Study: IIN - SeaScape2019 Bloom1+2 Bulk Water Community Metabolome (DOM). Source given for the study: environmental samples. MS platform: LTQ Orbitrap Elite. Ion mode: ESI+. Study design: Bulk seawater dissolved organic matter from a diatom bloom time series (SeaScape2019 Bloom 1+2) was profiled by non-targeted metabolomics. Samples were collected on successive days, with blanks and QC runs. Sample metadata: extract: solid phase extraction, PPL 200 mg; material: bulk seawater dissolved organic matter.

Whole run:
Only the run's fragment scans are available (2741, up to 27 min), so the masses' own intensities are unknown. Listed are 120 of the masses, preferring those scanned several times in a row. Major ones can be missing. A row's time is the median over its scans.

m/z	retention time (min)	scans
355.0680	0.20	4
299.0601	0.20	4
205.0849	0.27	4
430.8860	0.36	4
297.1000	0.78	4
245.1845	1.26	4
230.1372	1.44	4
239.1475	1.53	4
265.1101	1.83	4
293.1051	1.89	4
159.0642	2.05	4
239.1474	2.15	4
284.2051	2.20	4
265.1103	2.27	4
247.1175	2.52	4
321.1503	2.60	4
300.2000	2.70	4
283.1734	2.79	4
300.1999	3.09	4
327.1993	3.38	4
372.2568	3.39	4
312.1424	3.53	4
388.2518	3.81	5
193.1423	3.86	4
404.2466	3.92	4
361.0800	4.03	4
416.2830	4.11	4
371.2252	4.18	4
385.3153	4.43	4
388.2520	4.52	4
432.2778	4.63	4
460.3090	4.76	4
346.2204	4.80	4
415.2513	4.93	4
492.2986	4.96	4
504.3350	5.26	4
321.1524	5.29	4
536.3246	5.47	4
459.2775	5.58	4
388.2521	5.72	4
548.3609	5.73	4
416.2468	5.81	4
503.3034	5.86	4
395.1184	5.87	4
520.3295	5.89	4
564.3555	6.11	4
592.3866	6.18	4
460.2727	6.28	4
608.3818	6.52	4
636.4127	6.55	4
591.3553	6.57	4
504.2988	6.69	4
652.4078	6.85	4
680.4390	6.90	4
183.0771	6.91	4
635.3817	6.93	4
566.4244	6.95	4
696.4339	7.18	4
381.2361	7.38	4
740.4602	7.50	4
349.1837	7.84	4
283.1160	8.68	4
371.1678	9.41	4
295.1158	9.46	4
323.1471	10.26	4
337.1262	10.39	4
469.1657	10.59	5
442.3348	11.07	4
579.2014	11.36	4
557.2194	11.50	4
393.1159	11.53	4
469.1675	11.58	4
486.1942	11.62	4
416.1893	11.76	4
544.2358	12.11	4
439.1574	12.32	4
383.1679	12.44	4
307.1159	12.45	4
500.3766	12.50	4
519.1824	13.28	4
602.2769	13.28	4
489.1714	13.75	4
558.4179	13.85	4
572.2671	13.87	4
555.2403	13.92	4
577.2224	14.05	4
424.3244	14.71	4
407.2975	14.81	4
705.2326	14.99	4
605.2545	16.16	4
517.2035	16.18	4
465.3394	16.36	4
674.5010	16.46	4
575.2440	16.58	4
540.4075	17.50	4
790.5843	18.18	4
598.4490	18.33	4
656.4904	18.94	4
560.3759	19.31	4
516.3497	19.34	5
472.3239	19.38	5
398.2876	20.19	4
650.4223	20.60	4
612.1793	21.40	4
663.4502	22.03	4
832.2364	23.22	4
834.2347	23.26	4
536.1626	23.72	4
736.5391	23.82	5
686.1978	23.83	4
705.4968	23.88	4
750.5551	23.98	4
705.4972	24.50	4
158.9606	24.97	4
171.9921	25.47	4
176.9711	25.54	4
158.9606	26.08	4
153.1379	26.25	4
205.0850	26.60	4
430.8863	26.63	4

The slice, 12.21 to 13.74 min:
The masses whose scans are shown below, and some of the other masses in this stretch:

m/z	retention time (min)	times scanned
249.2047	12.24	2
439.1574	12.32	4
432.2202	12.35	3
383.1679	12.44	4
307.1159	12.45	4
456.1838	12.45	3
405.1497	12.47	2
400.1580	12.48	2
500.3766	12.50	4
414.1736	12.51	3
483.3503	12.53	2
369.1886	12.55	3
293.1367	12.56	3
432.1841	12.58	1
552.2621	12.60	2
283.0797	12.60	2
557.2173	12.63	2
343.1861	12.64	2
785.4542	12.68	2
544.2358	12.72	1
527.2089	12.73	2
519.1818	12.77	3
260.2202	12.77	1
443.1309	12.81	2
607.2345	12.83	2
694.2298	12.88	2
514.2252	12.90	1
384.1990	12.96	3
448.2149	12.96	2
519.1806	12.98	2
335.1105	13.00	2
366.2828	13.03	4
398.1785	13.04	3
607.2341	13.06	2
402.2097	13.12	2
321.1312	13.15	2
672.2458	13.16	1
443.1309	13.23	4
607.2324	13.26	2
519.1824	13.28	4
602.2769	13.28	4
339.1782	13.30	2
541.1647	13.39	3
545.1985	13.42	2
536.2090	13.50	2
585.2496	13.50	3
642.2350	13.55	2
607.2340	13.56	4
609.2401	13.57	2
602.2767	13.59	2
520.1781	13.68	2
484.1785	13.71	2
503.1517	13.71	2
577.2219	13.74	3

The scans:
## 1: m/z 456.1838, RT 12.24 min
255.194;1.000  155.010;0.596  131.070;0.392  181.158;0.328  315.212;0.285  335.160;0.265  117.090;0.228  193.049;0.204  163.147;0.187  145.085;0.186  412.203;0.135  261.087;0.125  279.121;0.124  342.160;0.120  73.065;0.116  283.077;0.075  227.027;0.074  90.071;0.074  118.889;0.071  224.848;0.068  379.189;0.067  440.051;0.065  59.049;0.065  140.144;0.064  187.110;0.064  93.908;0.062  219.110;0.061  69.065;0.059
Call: Likely formula C21H26O10 ([M+NH4]+, ion C21H30NO10+). Class: Carboxylic acids and derivatives. This scan alone may not settle the call.
Peak assignments: 279.121 C15H19O5+; 255.194 C15H27O3+; 193.049 C10H9O4+; 181.158 C12H21O+; 163.147 C12H19+; 145.085 C7H13O3+; 131.070 C6H11O3+; 117.090 C6H13O2+; 73.065 C4H9O+; 59.049 C3H7O+

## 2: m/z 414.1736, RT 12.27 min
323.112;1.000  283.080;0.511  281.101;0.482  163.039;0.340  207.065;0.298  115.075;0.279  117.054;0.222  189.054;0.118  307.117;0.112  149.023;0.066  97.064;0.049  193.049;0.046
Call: Likely formula C19H24O9 ([M+NH4]+, ion C19H28NO9+).
Peak assignments: 323.112 C16H19O7+; 307.117 C16H19O6+; 283.080 C13H15O7+; 281.101 C14H17O6+; 207.065 C11H11O4+; 193.049 C10H9O4+; 189.054 C11H9O3+; 163.039 C9H7O3+; 149.023 C8H5O3+; 117.054 C5H9O3+; 115.075 C6H11O2+; 97.064 C6H9O+

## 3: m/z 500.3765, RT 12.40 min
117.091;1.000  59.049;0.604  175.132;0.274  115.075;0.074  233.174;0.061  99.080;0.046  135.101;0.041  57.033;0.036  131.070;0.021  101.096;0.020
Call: [M+NH4]+ of C24H50O9, probably PPG (8), CC(O)COC(C)COC(C)COC(C)COC(C)COC(C)COC(C)COC(C)CO. Class: Organooxygen compounds.
Structure candidates for C24H50O9 [M+NH4]+, most likely first: PPG (8), CC(O)COC(C)COC(C)COC(C)COC(C)COC(C)COC(C)COC(C)CO (0.72); CC(O)COC(C)COC(C)COC(C)COCC(C)OCC(C)OCC(C)OCC(C)O (0.06); not listed (0.22)
Peak assignments: 233.174 C12H25O4+; 175.132 C9H19O3+; 135.101 C6H15O3+; 117.091 C6H13O2+; 115.075 C6H11O2+; 99.080 C6H11O+; 59.049 C3H7O+

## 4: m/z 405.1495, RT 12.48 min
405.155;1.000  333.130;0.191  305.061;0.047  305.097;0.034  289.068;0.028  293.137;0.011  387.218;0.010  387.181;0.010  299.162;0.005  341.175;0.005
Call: Tentative formulas, best first: C19H26NaO8+ 0.57; C25H25O3S+ 0.25; C16H30KO9+ 0.12. Top candidate: [M+Na]+ of C19H26O8. Under C19H26NaO8+: assigned product ions: 333.130 C16H22NaO6+, 305.097 C14H18NaO6+, 305.061 C13H14NaO7+, 293.137 C16H21O5+, 289.068 C13H14NaO6+. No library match.

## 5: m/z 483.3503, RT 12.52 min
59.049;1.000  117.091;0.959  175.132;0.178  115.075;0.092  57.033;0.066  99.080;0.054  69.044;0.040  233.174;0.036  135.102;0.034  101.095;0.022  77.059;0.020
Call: Elutes with scan 3, and together they fit one molecule, C24H50O9, as [M+NH4]+ there and [M+H]+ here. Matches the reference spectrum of PPG (8). Formula C24H50O9, ion [M+H]+, structure CC(O)COC(C)COC(C)COC(C)COC(C)COC(C)COC(C)COC(C)CO. Belongs to Organic oxygen compounds / Organooxygen compounds.
Peak assignments: 233.174 C12H25O4+; 175.132 C9H19O3+; 117.091 C6H13O2+; 115.075 C6H11O2+; 101.095 C6H13O+; 99.080 C6H11O+; 59.049 C3H7O+; 57.033 C3H5O+

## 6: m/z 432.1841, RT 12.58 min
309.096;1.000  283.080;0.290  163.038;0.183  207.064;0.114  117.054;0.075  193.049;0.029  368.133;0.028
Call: Likely formula C19H26O10 ([M+NH4]+, ion C19H30NO10+).

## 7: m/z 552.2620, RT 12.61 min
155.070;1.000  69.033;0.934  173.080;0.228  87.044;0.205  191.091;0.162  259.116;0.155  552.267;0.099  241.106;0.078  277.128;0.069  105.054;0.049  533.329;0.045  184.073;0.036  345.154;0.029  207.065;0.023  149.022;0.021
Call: [M+NH4]+ of C24H38O13, probably CC(O)CC(=O)OC(C)CC(=O)OC(C)CC(=O)OC(C)CC(=O)OC(C)CC(=O)OC(C)CC(=O)O. Class: Carboxylic acids and derivatives.
Structure candidates for C24H38O13 [M+NH4]+, most likely first: CC(O)CC(=O)OC(C)CC(=O)OC(C)CC(=O)OC(C)CC(=O)OC(C)CC(=O)OC(C)CC(=O)O (0.78); not listed (0.22)
Peak assignments: 552.267 C24H42NO13+ (precursor); 277.128 C12H21O7+; 259.116 C12H19O6+; 241.106 C12H17O5+; 191.091 C8H15O5+; 173.080 C8H13O4+; 155.070 C8H11O3+; 105.054 C4H9O3+; 87.044 C4H7O2+; 69.033 C4H5O+

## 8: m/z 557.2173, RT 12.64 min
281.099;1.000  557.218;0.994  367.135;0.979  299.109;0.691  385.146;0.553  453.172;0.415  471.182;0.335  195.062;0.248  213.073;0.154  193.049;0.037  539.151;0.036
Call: Comes out with scan 7, and together they fit one molecule, C24H38O13, as [M+NH4]+ there and [M+Na]+ here. [M+Na]+ of C24H38O13, probably CC(O)CC(=O)OC(C)CC(=O)OC(C)CC(=O)OC(C)CC(=O)OC(C)CC(=O)OC(C)CC(=O)O. Class: Carboxylic acids and derivatives.
Structure candidates for C24H38O13 [M+Na]+, most likely first: CC(O)CC(=O)OC(C)CC(=O)OC(C)CC(=O)OC(C)CC(=O)OC(C)CC(=O)OC(C)CC(=O)O (0.79); not listed (0.21)
Peak assignments: 557.218 C24H38NaO13+ (precursor); 471.182 C20H32NaO11+; 453.172 C20H30NaO10+; 385.146 C16H26NaO9+; 367.135 C16H24NaO8+; 299.109 C12H20NaO7+; 281.099 C12H18NaO6+; 213.073 C8H14NaO5+; 195.062 C8H12NaO4+

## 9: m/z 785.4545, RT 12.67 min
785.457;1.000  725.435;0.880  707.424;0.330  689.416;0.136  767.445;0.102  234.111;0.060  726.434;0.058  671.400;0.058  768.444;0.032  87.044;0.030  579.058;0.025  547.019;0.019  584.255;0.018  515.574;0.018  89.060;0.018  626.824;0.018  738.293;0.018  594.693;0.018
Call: Neutral losses: H2O to 767.445, C2H4O2 to 725.435. No confident formula. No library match.

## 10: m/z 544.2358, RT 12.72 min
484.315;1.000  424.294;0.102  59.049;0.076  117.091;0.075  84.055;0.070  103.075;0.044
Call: Best ion formula, uncertain: C25H38NO12+. This ion alone may not settle the call. Much of the strong signal is not assigned to this ion.

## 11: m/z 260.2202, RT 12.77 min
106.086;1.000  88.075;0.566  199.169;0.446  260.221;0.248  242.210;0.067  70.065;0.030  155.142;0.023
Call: [M+H]+ of C14H29NO3, probably N,N-bis(2-hydroxyethyl)decanamide, CCCCCCCCCC(=O)N(CCO)CCO. Class: Fatty Acyls.
Structure candidates for C14H29NO3 [M+H]+, most likely first: N,N-bis(2-hydroxyethyl)decanamide, CCCCCCCCCC(=O)N(CCO)CCO (0.77); not listed (0.23)
Peak assignments: 260.221 C14H30NO3+ (precursor); 242.210 C14H28NO2+; 199.169 C12H23O2+; 106.086 C4H12NO2+ from *N(CCO)CCO; 88.075 C4H10NO+

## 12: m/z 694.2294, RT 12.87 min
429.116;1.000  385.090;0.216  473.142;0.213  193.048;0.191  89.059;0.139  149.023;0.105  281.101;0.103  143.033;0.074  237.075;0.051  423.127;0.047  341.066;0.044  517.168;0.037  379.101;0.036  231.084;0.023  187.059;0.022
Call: Likely formula C32H36O16 ([M+NH4]+, ion C32H40NO16+). Class: Carboxylic acids and derivatives.
Peak assignments: 473.142 C24H25O10+; 429.116 C22H21O9+; 423.127 C20H23O10+; 385.090 C20H17O8+; 281.101 C14H17O6+; 237.075 C12H13O5+; 193.048 C10H9O4+; 149.023 C8H5O3+; 143.033 C6H7O4+; 89.059 C4H9O2+

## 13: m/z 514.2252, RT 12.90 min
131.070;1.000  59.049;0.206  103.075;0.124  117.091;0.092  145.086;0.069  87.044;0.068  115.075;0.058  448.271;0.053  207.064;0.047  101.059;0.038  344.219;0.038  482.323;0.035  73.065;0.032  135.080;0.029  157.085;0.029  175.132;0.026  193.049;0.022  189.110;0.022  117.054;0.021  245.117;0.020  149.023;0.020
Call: Best ion formula, uncertain: C24H36NO11+. This scan alone may not settle the call.
Peak assignments: 207.064 C11H11O4+; 145.086 C7H13O3+; 131.070 C6H11O3+; 117.091 C6H13O2+; 115.075 C6H11O2+; 103.075 C5H11O2+; 87.044 C4H7O2+; 59.049 C3H7O+

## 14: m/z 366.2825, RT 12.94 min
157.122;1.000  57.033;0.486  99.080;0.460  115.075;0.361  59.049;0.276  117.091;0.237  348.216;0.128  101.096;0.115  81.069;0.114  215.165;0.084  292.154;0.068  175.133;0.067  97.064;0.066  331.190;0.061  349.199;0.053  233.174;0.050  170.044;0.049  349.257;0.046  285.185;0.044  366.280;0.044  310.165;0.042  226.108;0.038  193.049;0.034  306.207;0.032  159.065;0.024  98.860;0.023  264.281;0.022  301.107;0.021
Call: Tentatively C=CCOCC(C)OCC(C)OCC(C)OCC(C)OCC(C)O or a related isomer (C18H36O6, [M+NH4]+).
Structure candidates for C18H36O6 [M+NH4]+, most likely first: C=CCOCC(C)OCC(C)OCC(C)OCC(C)OCC(C)O (0.31); C=CCOC(C)COC(C)COC(C)COC(C)COC(C)CO (0.15); not listed (0.54)
Peak assignments: 366.280 C18H40NO6+ (precursor); 349.257 C18H37O6+; 233.174 C12H25O4+; 175.133 C9H19O3+; 157.122 C9H17O2+; 117.091 C6H13O2+; 115.075 C6H11O2+; 101.096 C6H13O+; 99.080 C6H11O+; 97.064 C6H9O+; 81.069 C6H9+; 59.049 C3H7O+; 57.033 C3H5O+

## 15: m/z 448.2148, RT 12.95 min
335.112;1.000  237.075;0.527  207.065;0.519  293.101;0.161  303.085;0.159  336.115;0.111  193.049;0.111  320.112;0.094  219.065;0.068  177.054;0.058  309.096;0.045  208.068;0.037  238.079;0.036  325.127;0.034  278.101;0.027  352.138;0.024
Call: Best ion formula, uncertain: C20H34NO10+.
Peak assignments: 335.112 C17H19O7+; 237.075 C12H13O5+; 219.065 C12H11O4+; 207.065 C11H11O4+; 193.049 C10H9O4+; 177.054 C10H9O3+

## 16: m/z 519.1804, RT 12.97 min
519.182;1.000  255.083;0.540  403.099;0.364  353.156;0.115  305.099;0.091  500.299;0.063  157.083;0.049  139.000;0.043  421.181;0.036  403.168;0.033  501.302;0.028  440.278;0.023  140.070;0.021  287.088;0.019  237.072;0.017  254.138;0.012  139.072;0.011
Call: Likely formula C24H32O11 ([M+Na]+, ion C24H32NaO11+). Class: Carboxylic acids and derivatives.
Peak assignments: 519.182 C24H32NaO11+ (precursor); 421.181 C20H30NaO8+; 403.099 C18H20NaO9+; 353.156 C16H26NaO7+; 305.099 C14H18NaO6+; 255.083 C10H16NaO6+; 157.083 C6H14NaO3+; 139.000 C4H4NaO4+

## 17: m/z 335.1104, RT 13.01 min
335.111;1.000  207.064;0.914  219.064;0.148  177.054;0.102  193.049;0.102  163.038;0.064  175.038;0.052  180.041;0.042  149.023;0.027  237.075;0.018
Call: Ion formula C17H19O7+; adduct and structure open.
Peak assignments: 335.111 C17H19O7+ (precursor); 219.064 C12H11O4+; 207.064 C11H11O4+; 193.049 C10H9O4+; 177.054 C10H9O3+; 175.038 C10H7O3+; 163.038 C9H7O3+

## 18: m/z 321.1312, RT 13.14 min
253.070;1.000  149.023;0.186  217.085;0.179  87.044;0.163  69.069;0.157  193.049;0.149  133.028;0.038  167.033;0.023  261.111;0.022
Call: Ion formula C17H21O6+; adduct and structure open.
Peak assignments: 253.070 C12H13O6+; 217.085 C13H13O3+; 193.049 C10H9O4+; 149.023 C8H5O3+; 87.044 C4H7O2+; 69.069 C5H9+

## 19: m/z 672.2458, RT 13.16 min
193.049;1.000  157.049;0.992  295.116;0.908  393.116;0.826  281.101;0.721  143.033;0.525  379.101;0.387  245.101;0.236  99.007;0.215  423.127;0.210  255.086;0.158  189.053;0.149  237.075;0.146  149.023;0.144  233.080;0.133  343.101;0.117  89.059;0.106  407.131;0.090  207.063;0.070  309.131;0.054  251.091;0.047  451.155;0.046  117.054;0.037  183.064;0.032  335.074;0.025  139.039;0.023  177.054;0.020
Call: Likely formula C30H38O16 ([M+NH4]+, ion C30H42NO16+).
Peak assignments: 423.127 C20H23O10+; 407.131 C20H23O9+; 393.116 C19H21O9+; 379.101 C18H19O9+; 343.101 C15H19O9+; 295.116 C15H19O6+; 281.101 C14H17O6+; 255.086 C12H15O6+; 251.091 C13H15O5+; 245.101 C11H17O6+; 237.075 C12H13O5+; 233.080 C13H13O4+; 207.063 C11H11O4+; 193.049 C10H9O4+; 189.053 C11H9O3+; 157.049 C7H9O4+; 149.023 C8H5O3+; 143.033 C6H7O4+; 99.007 C4H3O3+; 89.059 C4H9O2+

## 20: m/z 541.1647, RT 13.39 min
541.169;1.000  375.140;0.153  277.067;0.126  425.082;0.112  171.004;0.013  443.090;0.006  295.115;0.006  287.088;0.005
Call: Likely formula C26H30O11 ([M+Na]+, ion C26H30NaO11+).
Peak assignments: 541.169 C26H30NaO11+ (precursor); 425.082 C20H18NaO9+; 375.140 C18H24NaO7+; 277.067 C12H14NaO6+

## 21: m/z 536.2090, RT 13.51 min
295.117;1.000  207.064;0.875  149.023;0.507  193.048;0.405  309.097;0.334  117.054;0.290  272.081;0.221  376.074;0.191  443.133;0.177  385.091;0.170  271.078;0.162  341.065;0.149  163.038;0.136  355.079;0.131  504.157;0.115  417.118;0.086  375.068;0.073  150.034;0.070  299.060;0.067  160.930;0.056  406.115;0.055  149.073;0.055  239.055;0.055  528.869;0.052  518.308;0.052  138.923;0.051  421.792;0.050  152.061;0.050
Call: Likely formula C26H30O11 ([M+NH4]+, ion C26H34NO11+).
Peak assignments: 443.133 C23H23O9+; 417.118 C21H21O9+; 299.060 C9H15O11+; 295.117 C15H19O6+; 272.081 C19H12O2+•; 239.055 C11H11O6+; 207.064 C11H11O4+; 193.048 C10H9O4+; 163.038 C9H7O3+; 149.023 C8H5O3+; 117.054 C5H9O3+

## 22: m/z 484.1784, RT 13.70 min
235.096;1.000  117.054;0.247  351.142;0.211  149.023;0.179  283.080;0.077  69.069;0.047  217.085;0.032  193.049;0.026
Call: Best ion formula, uncertain: C22H30NO11+.
Peak assignments: 351.142 C18H23O7+; 283.080 C13H15O7+; 235.096 C13H15O4+; 149.023 C8H5O3+; 117.054 C5H9O3+; 69.069 C5H9+

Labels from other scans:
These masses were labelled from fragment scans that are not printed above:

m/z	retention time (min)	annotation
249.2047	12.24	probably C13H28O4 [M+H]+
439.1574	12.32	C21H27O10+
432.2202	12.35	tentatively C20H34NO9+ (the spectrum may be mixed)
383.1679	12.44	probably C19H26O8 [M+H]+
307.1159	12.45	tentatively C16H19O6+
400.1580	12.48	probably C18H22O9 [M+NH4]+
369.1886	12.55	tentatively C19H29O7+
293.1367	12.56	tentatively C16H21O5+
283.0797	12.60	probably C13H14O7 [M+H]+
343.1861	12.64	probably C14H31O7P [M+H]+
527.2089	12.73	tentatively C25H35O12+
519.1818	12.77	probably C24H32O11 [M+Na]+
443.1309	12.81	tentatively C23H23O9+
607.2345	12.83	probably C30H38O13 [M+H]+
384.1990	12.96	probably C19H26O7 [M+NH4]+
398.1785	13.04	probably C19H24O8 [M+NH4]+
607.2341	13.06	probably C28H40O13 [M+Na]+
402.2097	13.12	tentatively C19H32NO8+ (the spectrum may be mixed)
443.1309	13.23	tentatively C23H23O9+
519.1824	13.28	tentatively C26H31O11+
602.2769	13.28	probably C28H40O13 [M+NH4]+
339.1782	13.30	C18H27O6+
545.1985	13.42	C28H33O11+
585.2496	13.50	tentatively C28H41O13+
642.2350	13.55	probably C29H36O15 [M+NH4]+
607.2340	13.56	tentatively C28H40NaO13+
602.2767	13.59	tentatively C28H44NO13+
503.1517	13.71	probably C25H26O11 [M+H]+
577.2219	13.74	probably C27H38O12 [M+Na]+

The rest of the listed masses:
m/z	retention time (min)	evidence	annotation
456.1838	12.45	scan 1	probably C21H26O10 [M+NH4]+
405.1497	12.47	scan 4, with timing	probably [M+Na]+ of the molecule that gives 383.1679 (C19H26O8)
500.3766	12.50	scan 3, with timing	probably [M+NH4]+ of the molecule that gives 483.3503 (putatively PPG (8)), usually a lab contaminant
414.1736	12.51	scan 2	probably C19H24O9 [M+NH4]+
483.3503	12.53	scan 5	putatively PPG (8), C24H50O9 [M+H]+, usually a lab contaminant
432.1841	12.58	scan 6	probably C19H26O10 [M+NH4]+
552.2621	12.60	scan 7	likely CC(O)CC(=O)OC(C)CC(=O)OC(C)CC(=O)OC(C)CC(=O)OC(C)CC(=O)OC(C)CC(=O)O, C24H38O13 [M+NH4]+, usually a lab contaminant
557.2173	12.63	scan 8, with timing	probably [M+Na]+ of the molecule that gives 552.2621 (C24H38O13), usually a lab contaminant
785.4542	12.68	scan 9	unassigned
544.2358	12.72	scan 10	tentatively C25H38NO12+ (the spectrum may be mixed)
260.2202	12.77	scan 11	likely N,N-bis(2-hydroxyethyl)decanamide, C14H29NO3 [M+H]+, usually a lab contaminant
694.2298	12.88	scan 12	probably C32H36O16 [M+NH4]+
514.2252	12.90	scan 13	tentatively C24H36NO11+
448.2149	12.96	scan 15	tentatively C20H34NO10+
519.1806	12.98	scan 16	probably C24H32O11 [M+Na]+
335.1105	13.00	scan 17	C17H19O7+
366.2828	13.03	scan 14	tentatively C=CCOCC(C)OCC(C)OCC(C)OCC(C)OCC(C)O or an isomer, C18H36O6 [M+NH4]+, usually a lab contaminant
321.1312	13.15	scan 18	C17H21O6+
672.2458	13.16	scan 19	probably C30H38O16 [M+NH4]+
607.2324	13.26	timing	probably [M+Na]+ of the molecule that gives 602.2769 (C28H40O13)
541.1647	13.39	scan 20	probably C26H30O11 [M+Na]+
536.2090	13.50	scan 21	probably C26H30O11 [M+NH4]+
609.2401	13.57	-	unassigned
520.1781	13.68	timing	probably [M+NH4]+ of the molecule that gives 503.1517 (C25H26O11)
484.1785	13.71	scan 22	tentatively C22H30NO11+

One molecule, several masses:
- At 12.44 min, 2 masses probably come from one molecule, C19H26O8: 383.1679 [M+H]+ and 405.1497 [M+Na]+.
- At 12.53 min, 2 masses probably come from one molecule, putatively PPG (8) (C24H50O9), usually a lab contaminant: 483.3503 [M+H]+ and 500.3766 [M+NH4]+.
- At 12.60 min, 2 masses probably come from one molecule, likely CC(O)CC(=O)OC(C)CC(=O)OC(C)CC(=O)OC(C)CC(=O)OC(C)CC(=O)OC(C)CC(=O)O (C24H38O13), usually a lab contaminant: 552.2621 [M+NH4]+ and 557.2173 [M+Na]+.
- At 13.28 min, 2 masses probably come from one molecule, C28H40O13: 602.2769 [M+NH4]+ and 607.2324 [M+Na]+.
- At 13.71 min, 2 masses probably come from one molecule, C25H26O11: 503.1517 [M+H]+ and 520.1781 [M+NH4]+.